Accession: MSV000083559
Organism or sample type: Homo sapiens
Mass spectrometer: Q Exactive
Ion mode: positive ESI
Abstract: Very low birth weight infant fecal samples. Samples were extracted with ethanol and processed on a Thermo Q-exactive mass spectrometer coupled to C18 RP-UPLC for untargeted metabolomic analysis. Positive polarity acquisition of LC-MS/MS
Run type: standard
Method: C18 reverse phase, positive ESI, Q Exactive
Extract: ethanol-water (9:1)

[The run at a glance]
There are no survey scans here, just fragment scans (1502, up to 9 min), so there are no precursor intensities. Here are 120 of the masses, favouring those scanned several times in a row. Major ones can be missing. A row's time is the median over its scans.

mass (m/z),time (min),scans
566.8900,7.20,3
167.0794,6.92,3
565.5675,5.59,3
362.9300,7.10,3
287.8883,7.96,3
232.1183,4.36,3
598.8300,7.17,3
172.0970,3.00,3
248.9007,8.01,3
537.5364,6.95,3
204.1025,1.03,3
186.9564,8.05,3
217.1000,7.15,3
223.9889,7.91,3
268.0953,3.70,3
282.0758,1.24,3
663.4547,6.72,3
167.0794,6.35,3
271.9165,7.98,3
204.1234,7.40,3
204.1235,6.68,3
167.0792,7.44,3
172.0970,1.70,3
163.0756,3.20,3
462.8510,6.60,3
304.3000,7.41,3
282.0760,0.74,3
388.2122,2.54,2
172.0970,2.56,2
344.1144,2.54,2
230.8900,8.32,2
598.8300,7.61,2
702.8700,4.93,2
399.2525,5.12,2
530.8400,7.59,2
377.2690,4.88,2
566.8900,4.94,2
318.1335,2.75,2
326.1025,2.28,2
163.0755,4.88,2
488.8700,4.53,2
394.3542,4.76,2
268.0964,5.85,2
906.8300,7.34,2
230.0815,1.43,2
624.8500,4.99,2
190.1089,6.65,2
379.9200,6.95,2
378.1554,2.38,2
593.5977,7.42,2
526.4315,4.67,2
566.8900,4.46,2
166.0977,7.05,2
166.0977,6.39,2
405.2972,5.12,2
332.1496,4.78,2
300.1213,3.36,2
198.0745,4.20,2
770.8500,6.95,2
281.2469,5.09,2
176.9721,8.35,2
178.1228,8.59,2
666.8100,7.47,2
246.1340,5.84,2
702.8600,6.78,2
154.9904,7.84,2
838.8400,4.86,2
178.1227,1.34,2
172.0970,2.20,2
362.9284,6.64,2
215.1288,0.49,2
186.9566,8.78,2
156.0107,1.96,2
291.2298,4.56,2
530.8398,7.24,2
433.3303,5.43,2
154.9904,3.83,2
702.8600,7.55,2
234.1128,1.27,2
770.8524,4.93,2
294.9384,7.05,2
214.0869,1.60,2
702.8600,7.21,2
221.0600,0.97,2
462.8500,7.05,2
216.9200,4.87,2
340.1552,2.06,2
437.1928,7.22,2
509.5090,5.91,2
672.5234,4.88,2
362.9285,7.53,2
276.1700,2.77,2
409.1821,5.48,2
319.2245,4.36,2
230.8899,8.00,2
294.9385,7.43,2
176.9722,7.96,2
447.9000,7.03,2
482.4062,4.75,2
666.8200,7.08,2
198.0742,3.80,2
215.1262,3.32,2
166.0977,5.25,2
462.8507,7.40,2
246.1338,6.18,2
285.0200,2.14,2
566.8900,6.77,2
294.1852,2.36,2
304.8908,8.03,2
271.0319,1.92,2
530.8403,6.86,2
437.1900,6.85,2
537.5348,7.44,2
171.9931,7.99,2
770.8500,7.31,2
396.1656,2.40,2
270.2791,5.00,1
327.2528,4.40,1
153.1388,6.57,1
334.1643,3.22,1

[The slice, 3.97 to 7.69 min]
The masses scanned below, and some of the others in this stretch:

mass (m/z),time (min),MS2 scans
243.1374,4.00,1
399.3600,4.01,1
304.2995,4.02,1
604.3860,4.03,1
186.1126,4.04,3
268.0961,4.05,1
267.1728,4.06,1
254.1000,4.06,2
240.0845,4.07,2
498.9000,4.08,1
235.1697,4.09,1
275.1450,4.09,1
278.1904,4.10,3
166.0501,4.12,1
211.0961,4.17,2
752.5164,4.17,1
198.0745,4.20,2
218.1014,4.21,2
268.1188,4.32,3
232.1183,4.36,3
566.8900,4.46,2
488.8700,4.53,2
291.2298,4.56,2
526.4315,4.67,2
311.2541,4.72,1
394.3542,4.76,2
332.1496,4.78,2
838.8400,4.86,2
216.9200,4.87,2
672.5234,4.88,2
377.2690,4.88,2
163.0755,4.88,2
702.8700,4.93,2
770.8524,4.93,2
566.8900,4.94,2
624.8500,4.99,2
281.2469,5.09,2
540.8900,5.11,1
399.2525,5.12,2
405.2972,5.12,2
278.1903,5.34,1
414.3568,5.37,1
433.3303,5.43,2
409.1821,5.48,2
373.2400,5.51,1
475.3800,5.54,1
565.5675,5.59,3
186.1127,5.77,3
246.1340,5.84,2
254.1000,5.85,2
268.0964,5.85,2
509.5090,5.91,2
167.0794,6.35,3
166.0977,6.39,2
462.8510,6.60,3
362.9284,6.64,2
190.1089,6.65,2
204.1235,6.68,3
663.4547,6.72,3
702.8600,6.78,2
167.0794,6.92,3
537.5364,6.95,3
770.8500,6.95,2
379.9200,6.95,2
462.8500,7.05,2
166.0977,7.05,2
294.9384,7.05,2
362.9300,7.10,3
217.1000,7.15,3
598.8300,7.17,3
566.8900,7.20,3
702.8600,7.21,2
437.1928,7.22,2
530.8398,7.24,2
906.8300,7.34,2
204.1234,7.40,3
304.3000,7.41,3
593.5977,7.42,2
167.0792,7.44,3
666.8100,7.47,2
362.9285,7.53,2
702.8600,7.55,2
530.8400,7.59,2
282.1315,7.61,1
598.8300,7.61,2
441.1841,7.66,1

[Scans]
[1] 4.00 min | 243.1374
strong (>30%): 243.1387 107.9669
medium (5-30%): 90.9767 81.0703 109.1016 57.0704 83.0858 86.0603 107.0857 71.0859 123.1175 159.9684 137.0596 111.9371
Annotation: Best ion formula, uncertain: C14H20NaO2+. This ion alone may not settle the call.

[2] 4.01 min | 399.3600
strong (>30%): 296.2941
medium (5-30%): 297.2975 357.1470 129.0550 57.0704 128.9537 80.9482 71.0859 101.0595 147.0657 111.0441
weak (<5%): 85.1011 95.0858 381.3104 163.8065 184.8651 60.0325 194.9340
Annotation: [M+H]+ of C23H46N2O3; probably pendecamaine, CCCCCCCCCCCCCCCC(=O)NCCC[N+](C)(C)CC(=O)[O-] or a near isomer. Likely class: Carboxylic acids and derivatives.
Peaks:
57.0704 C4H9+
71.0859 C5H11+
85.1011 C6H13+
101.0595 C5H9O2+
111.0441 C6H7O2+
129.0550 C6H9O3+
296.2941 C19H38NO+

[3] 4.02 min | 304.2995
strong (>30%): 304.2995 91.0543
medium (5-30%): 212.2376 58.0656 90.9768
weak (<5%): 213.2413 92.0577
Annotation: [M]+ of C21H38N; a weak lead is Benzododecinium, CCCCCCCCCCCC[N+](C)(C)Cc1ccccc1 or something close to it.
Peaks:
58.0656 C3H8N+
91.0543 C7H7+
212.2376 C14H30N+ (C7H8 lost)
304.2995 precursor

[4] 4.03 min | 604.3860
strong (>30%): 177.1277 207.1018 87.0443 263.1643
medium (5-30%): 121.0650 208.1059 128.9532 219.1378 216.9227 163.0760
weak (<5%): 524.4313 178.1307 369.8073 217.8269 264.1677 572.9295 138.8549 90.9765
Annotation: [M+NH4]+ of C34H50O8, probably Cc1cc(CCC(=O)OCCOCCOCCOC(=O)CCc2cc(C)c(O)c(C(C)(C)C)c2)cc(C(C)(C)C)c1O. Likely class: Benzene and substituted derivatives.
Possible structures for C34H50O8 [M+NH4]+ (probability):
Cc1cc(CCC(=O)OCCOCCOCCOC(=O)CCc2cc(C)c(O)c(C(C)(C)C)c2)cc(C(C)(C)C)c1O: 0.84
other: 0.16
Peaks:
87.0443 C4H7O2+
121.0650 C8H9O+
163.0760 C10H11O2+
177.1277 C12H17O+ from *Cc1cc(C)c(O)c(C(C)(C)C)c1
207.1018 C12H15O3+
219.1378 C14H19O2+ from *C(=O)CCc1cc(C)c(O)c(C(C)(C)C)c1
263.1643 C16H23O3+ from *CCOC(=O)CCc1cc(C)c(O)c(C(C)(C)C)c1

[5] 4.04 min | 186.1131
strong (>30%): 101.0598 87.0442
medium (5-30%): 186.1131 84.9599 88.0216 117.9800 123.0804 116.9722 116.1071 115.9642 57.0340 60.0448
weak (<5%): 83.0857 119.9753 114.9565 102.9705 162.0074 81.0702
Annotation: Best ion formula, uncertain: C9H16NO3+.
Peaks:
57.0340 C3H5O+
60.0448 C2H6NO+
83.0857 C6H11+
87.0442 C4H7O2+ (C5H9NO lost)
101.0598 C5H9O2+ (C4H7NO lost)
116.1071 C6H14NO+ (C3H2O2 lost)
123.0804 C8H11O+ (CH5NO2 lost)
186.1131 precursor

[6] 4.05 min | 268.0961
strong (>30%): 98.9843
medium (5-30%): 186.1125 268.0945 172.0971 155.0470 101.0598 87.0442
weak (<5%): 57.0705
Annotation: Best ion formula, uncertain: C16H14NO3+. A better scan would help confirm this. Some main peaks are unassigned, so the spectrum may be mixed.

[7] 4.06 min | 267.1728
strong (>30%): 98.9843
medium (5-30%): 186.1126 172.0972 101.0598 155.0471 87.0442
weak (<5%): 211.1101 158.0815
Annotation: Tentatively Tributyl phosphate, CCCCOP(=O)(OCCCC)OCCCC (C12H27O4P, [M+H]+). Likely class: Organic phosphoric acids and derivatives.
Possible structures for C12H27O4P [M+H]+ (probability):
Tributyl phosphate, CCCCOP(=O)(OCCCC)OCCCC: 0.65
Triisobutyl phosphate, CC(C)COP(=O)(OCC(C)C)OCC(C)C: 0.04
other: 0.31
Peaks:
98.9843 H4O4P+
155.0471 C4H12O4P+

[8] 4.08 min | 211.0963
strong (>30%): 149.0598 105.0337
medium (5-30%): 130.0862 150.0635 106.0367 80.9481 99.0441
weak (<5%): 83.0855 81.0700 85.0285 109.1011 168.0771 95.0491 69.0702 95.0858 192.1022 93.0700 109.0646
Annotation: [M+H]+ of C11H14O4; a weak lead is 2-(2-Hydroxyethoxy)ethyl benzoate, O=C(OCCOCCO)c1ccccc1 or something close to it. Likely class: Benzene and substituted derivatives.
Possible structures for C11H14O4 [M+H]+ (probability):
2-(2-Hydroxyethoxy)ethyl benzoate, O=C(OCCOCCO)c1ccccc1: 0.43
other: 0.57
Peaks:
81.0700 C6H9+
83.0855 C6H11+
99.0441 C5H7O2+
105.0337 C7H5O+
149.0598 C9H9O2+ (C2H6O2 lost)

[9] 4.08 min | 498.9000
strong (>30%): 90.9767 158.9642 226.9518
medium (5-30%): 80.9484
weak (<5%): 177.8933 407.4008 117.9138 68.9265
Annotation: Reads as salt cluster ion.

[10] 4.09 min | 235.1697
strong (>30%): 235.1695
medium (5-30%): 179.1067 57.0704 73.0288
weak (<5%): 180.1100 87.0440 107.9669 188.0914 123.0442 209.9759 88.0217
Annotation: [M+H]+ of C15H22O2, probably 3,5-Ditert-butyl-4-hydroxybenzaldehyde, CC(C)(C)c1cc(C=O)cc(C(C)(C)C)c1O.
Possible structures for C15H22O2 [M+H]+ (probability):
3,5-Ditert-butyl-4-hydroxybenzaldehyde, CC(C)(C)c1cc(C=O)cc(C(C)(C)C)c1O: 0.86
3,5-Di-tert-butylsalicylaldehyde, CC(C)(C)c1cc(C=O)c(O)c(C(C)(C)C)c1: 0.06
other: 0.08
Peaks:
57.0704 C4H9+ from *C(C)(C)C
73.0288 C3H5O2+
87.0440 C4H7O2+
179.1067 C11H15O2+ from *c1cc(C=O)cc(C(C)(C)C)c1O
235.1695 precursor

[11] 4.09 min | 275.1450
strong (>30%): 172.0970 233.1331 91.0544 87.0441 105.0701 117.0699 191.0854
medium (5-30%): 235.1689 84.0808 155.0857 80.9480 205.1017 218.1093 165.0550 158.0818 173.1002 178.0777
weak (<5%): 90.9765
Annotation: Mass differences fit C2H2O to 233.1331. Fragments with one fitting formula: 155.0857 C12H11+, 117.0699 C9H9+, 105.0701 C8H9+, 91.0544 C7H7+. No confident formula. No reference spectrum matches.

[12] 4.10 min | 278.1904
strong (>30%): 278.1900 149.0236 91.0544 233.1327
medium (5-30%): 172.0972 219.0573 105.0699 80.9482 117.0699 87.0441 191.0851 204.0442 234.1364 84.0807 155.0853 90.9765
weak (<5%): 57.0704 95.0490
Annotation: Ion formula C20H24N+; adduct and structure open.

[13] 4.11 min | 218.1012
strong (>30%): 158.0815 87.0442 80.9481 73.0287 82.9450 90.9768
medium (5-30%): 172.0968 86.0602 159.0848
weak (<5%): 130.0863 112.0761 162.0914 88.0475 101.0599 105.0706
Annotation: Best ion formula, uncertain: C9H16NO5+. A better scan would help confirm this.
Peaks:
73.0287 C3H5O2+
86.0602 C4H8NO+
87.0442 C4H7O2+
158.0815 C7H12NO3+ (C2H4O2 lost)
172.0968 C8H14NO3+ (CH2O2 lost)

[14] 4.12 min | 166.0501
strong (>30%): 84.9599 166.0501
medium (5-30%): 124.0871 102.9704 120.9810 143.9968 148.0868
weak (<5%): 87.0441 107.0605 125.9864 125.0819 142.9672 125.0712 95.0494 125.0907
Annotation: Best ion formula, uncertain: C8H8NO3+. The call may need more than this one scan. Some main peaks are unassigned, so the spectrum may be mixed.

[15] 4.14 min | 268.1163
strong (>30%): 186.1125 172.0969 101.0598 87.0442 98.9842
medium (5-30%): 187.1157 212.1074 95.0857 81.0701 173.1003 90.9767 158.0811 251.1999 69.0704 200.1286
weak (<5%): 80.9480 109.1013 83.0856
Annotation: Fragments with one fitting formula: 95.0857 C7H11+, 87.0442 C4H7O2+, 81.0701 C6H9+, 69.0704 C5H9+. No confident formula. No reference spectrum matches.

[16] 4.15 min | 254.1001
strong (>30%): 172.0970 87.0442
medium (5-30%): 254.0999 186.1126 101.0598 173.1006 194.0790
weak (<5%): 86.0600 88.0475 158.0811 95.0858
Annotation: Tentatively 2-[acetyl(2-acetyloxyethyl)amino]ethyl acetate, CC(=O)OCCN(CCOC(C)=O)C(C)=O (C10H17NO5, [M+Na]+). Likely class: Carboxylic acids and derivatives.
Possible structures for C10H17NO5 [M+Na]+ (probability):
2-[acetyl(2-acetyloxyethyl)amino]ethyl acetate, CC(=O)OCCN(CCOC(C)=O)C(C)=O: 0.65
other: 0.35
Peaks:
87.0442 C4H7O2+
101.0598 C5H9O2+
172.0970 C8H14NO3+ (C2H3NaO2 lost)
186.1126 C9H16NO3+ (CHNaO2 lost)
194.0790 C8H13NNaO3+ (C2H4O2 lost)
254.0999 precursor

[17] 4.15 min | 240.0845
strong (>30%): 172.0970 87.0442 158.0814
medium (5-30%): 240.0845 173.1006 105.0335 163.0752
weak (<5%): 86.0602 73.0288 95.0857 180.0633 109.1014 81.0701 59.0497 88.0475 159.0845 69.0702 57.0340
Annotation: C9H15NNaO5+; most likely C9H15NO5 as [M+Na]+. No structure assigned. This ion alone may not settle the call.
Peaks:
73.0288 C3H5O2+
86.0602 C4H8NO+
87.0442 C4H7O2+
95.0857 C7H11+
105.0335 C7H5O+
158.0814 C7H12NO3+ (C2H3NaO2 lost)
172.0970 C8H14NO3+ (CHNaO2 lost)
240.0845 precursor

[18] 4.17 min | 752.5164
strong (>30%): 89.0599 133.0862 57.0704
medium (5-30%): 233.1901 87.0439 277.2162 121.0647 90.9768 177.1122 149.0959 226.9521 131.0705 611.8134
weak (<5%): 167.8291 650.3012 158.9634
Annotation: [M+NH4]+ of C38H70O13, probably CC(C)(C)CC(C)(C)c1ccc(OCCOCCOCCOCCOCCOCCOCCOCCOCCOCCOCCOCCO)cc1. Likely class: Benzene and substituted derivatives.
Possible structures for C38H70O13 [M+NH4]+ (probability):
CC(C)(C)CC(C)(C)c1ccc(OCCOCCOCCOCCOCCOCCOCCOCCOCCOCCOCCOCCO)cc1: 0.74
CCCCCCCCc1ccc(OCCOCCOCCOCCOCCOCCOCCOCCOCCOCCOCCOCCO)cc1: 0.04
other: 0.22
Peaks:
57.0704 C4H9+ from *C(C)(C)C
87.0439 C4H7O2+
89.0599 C4H9O2+ from *CCOCCO
121.0647 C8H9O+
131.0705 C6H11O3+
133.0862 C6H13O3+ from *CCOCCOCCO
149.0959 C10H13O+
177.1122 C8H17O4+ from *CCOCCOCCOCCO
233.1901 C16H25O+ from *CCOc1ccc(C(C)(C)CC(C)(C)C)cc1
277.2162 C18H29O2+ from *CCOCCOc1ccc(C(C)(C)CC(C)(C)C)cc1

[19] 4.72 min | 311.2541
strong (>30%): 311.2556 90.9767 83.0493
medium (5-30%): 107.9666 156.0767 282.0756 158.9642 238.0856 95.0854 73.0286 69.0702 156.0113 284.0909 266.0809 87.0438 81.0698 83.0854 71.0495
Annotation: Fragments with one fitting formula: 95.0854 C7H11+, 87.0438 C4H7O2+, 83.0854 C6H11+, 81.0698 C6H9+, 73.0286 C3H5O2+, 69.0702 C5H9+. No confident formula. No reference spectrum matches.

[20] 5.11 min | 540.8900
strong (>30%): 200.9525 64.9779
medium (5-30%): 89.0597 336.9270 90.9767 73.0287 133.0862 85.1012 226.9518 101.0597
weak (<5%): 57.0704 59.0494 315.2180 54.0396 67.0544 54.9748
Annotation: Reads as inorganic or metal-containing ion.

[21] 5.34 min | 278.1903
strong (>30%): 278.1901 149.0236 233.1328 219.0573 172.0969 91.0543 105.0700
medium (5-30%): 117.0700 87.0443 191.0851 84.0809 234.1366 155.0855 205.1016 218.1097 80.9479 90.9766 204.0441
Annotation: Ion formula C20H24N+; adduct and structure open.

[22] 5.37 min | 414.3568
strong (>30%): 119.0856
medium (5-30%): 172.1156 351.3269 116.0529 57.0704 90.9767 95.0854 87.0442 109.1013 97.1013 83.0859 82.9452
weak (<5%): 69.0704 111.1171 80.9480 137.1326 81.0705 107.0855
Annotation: C24H48NO4+; most likely C24H44O4 as [M+NH4]+. No structure assigned. A better scan would help confirm this.
Peaks:
57.0704 C4H9+
69.0704 C5H9+
81.0705 C6H9+
83.0859 C6H11+
87.0442 C4H7O2+
95.0854 C7H11+
97.1013 C7H13+
109.1013 C8H13+
111.1171 C8H15+
119.0856 C9H11+
137.1326 C10H17+
351.3269 C23H43O2+ (CH5NO2 lost)

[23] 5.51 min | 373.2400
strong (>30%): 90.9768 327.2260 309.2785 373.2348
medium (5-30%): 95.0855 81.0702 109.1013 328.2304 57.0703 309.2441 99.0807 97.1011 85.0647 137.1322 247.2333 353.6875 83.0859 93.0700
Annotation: Fragments with one fitting formula: 109.1013 C8H13+, 97.1011 C7H13+, 95.0855 C7H11+, 93.0700 C7H9+, 83.0859 C6H11+, 81.0702 C6H9+, 57.0703 C4H9+. No confident formula. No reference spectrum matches.

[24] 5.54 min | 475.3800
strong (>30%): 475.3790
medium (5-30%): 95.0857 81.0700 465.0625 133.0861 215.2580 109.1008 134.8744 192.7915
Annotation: Best ion formula, uncertain: C30H51O4+. This ion alone may not settle the call.
Peaks:
81.0700 C6H9+
95.0857 C7H11+
109.1008 C8H13+
475.3790 precursor

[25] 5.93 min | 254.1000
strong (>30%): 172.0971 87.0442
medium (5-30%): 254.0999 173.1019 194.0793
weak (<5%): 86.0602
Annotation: Tentatively 2-[acetyl(2-acetyloxyethyl)amino]ethyl acetate, CC(=O)OCCN(CCOC(C)=O)C(C)=O (C10H17NO5, [M+Na]+). Likely class: Carboxylic acids and derivatives.
Possible structures for C10H17NO5 [M+Na]+ (probability):
2-[acetyl(2-acetyloxyethyl)amino]ethyl acetate, CC(=O)OCCN(CCOC(C)=O)C(C)=O: 0.65
other: 0.35
Peaks:
86.0602 C4H8NO+
87.0442 C4H7O2+
172.0971 C8H14NO3+ (C2H3NaO2 lost)
194.0793 C8H13NNaO3+ (C2H4O2 lost)
254.0999 precursor

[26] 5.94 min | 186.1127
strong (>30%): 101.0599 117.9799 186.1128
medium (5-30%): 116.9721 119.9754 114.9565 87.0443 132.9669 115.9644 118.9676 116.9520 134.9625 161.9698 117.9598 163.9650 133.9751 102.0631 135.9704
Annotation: Best ion formula, uncertain: C9H16NO3+. Some main peaks are unassigned, so the spectrum may be mixed.

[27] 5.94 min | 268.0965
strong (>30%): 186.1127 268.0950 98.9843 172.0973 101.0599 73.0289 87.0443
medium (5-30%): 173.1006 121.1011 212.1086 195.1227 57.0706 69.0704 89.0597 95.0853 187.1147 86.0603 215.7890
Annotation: Best ion formula, uncertain: C16H14NO3+. The call may need more than this one scan. Some main peaks are unassigned, so the spectrum may be mixed.

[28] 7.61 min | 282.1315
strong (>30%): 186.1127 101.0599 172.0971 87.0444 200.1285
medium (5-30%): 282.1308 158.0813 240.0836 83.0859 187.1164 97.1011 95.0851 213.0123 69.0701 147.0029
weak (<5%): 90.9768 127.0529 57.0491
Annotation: Mass differences fit C3H6 to 240.0836. Fragments with one fitting formula: 97.1011 C7H13+, 87.0444 C4H7O2+, 83.0859 C6H11+, 69.0701 C5H9+. No confident formula. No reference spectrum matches.

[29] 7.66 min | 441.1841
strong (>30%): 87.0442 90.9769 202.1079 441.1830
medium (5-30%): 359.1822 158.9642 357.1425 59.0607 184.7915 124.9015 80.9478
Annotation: Fragments with one fitting formula: 87.0442 C4H7O2+, 59.0607 C2H7N2+. No confident formula. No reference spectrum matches.

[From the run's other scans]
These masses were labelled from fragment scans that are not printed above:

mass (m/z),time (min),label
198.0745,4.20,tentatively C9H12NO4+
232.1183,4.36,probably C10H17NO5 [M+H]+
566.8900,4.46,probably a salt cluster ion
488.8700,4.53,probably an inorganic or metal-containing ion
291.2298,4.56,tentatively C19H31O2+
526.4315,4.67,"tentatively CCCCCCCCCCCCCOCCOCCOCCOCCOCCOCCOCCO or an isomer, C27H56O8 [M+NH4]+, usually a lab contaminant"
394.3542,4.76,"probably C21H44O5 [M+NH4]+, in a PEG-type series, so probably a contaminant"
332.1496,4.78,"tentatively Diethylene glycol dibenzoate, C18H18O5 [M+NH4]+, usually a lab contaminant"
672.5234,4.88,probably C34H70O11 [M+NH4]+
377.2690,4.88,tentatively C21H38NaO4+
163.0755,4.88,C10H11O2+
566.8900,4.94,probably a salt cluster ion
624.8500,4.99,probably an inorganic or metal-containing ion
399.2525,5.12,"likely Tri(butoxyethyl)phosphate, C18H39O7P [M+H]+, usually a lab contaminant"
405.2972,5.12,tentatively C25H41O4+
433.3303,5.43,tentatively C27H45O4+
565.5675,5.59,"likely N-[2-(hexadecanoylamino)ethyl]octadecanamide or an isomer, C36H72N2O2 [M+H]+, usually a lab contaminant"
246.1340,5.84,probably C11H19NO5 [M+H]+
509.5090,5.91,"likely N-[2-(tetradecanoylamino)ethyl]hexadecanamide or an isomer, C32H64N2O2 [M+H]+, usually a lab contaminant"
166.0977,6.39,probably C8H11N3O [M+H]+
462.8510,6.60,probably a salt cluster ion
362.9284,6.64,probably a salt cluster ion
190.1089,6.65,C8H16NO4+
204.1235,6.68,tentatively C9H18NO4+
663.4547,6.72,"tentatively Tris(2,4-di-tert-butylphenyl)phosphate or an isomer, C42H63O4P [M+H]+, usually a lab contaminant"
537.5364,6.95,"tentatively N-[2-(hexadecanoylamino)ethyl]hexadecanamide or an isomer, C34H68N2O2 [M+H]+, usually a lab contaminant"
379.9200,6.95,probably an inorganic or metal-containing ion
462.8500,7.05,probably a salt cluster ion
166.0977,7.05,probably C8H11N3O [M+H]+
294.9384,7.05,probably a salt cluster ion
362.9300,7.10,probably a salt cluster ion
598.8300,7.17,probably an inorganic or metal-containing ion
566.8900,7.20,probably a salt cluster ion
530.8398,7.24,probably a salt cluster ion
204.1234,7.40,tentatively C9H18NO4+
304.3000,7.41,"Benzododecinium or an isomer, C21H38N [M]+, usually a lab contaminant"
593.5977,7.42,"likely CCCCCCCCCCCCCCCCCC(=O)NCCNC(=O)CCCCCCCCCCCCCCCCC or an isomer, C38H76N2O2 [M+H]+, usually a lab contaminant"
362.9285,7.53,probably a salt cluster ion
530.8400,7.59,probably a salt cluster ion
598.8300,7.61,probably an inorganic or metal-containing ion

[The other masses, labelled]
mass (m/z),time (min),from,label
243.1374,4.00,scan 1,tentatively C14H20NaO2+
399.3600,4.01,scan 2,"likely pendecamaine or an isomer, C23H46N2O3 [M+H]+, usually a lab contaminant"
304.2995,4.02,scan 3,"tentatively Benzododecinium or an isomer, C21H38N [M]+, usually a lab contaminant"
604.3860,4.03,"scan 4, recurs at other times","likely Cc1cc(CCC(=O)OCCOCCOCCOC(=O)CCc2cc(C)c(O)c(C(C)(C)C)c2)cc(C(C)(C)C)c1O, C34H50O8 [M+NH4]+, usually a lab contaminant (perhaps background, or a peak's tail)"
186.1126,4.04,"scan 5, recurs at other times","tentatively C9H16NO3+ (perhaps background, or a peak's tail)"
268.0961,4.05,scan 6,tentatively C16H14NO3+ (the spectrum may be mixed)
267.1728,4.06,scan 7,"tentatively Tributyl phosphate, C12H27O4P [M+H]+, usually a lab contaminant"
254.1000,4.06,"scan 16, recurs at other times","tentatively 2-[acetyl(2-acetyloxyethyl)amino]ethyl acetate, C10H17NO5 [M+Na]+, usually a lab contaminant (perhaps background, or a peak's tail)"
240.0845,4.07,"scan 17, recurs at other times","probably C9H15NO5 [M+Na]+ (perhaps background, or a peak's tail)"
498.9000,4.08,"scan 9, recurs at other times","probably a salt cluster ion (perhaps background, or a peak's tail)"
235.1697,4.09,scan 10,"likely 3,5-Ditert-butyl-4-hydroxybenzaldehyde, C15H22O2 [M+H]+, usually a lab contaminant"
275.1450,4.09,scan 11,no label
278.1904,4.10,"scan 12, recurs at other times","probably C20H24N+ (perhaps background, or a peak's tail)"
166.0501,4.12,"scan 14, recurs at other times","tentatively C8H8NO3+ (the spectrum may be mixed) (perhaps background, or a peak's tail)"
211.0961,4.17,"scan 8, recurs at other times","tentatively 2-(2-Hydroxyethoxy)ethyl benzoate or an isomer, C11H14O4 [M+H]+, usually a lab contaminant (perhaps background, or a peak's tail)"
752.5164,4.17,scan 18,"likely CC(C)(C)CC(C)(C)c1ccc(OCCOCCOCCOCCOCCOCCOCCOCCOCCOCCOCCOCCO)cc1, C38H70O13 [M+NH4]+, usually a lab contaminant"
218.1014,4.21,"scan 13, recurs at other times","tentatively C9H16NO5+ (perhaps background, or a peak's tail)"
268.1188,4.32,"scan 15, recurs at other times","no label (perhaps background, or a peak's tail)"
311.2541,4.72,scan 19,no label
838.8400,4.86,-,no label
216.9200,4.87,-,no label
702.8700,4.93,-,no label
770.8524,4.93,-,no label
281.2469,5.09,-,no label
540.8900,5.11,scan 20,probably an inorganic or metal-containing ion
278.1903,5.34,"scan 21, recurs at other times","probably C20H24N+ (perhaps background, or a peak's tail)"
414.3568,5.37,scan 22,probably C24H44O4 [M+NH4]+
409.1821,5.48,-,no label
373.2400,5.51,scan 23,no label
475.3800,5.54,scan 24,tentatively C30H51O4+
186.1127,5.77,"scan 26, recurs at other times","tentatively C9H16NO3+ (the spectrum may be mixed) (perhaps background, or a peak's tail)"
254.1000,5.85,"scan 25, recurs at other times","tentatively 2-[acetyl(2-acetyloxyethyl)amino]ethyl acetate, C10H17NO5 [M+Na]+, usually a lab contaminant (perhaps background, or a peak's tail)"
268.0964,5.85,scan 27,tentatively C16H14NO3+ (the spectrum may be mixed)
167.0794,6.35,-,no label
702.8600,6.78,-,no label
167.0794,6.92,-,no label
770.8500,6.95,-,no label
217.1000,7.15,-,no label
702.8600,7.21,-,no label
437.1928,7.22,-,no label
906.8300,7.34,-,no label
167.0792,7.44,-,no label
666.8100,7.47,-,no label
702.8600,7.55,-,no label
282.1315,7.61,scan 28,no label
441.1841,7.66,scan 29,no label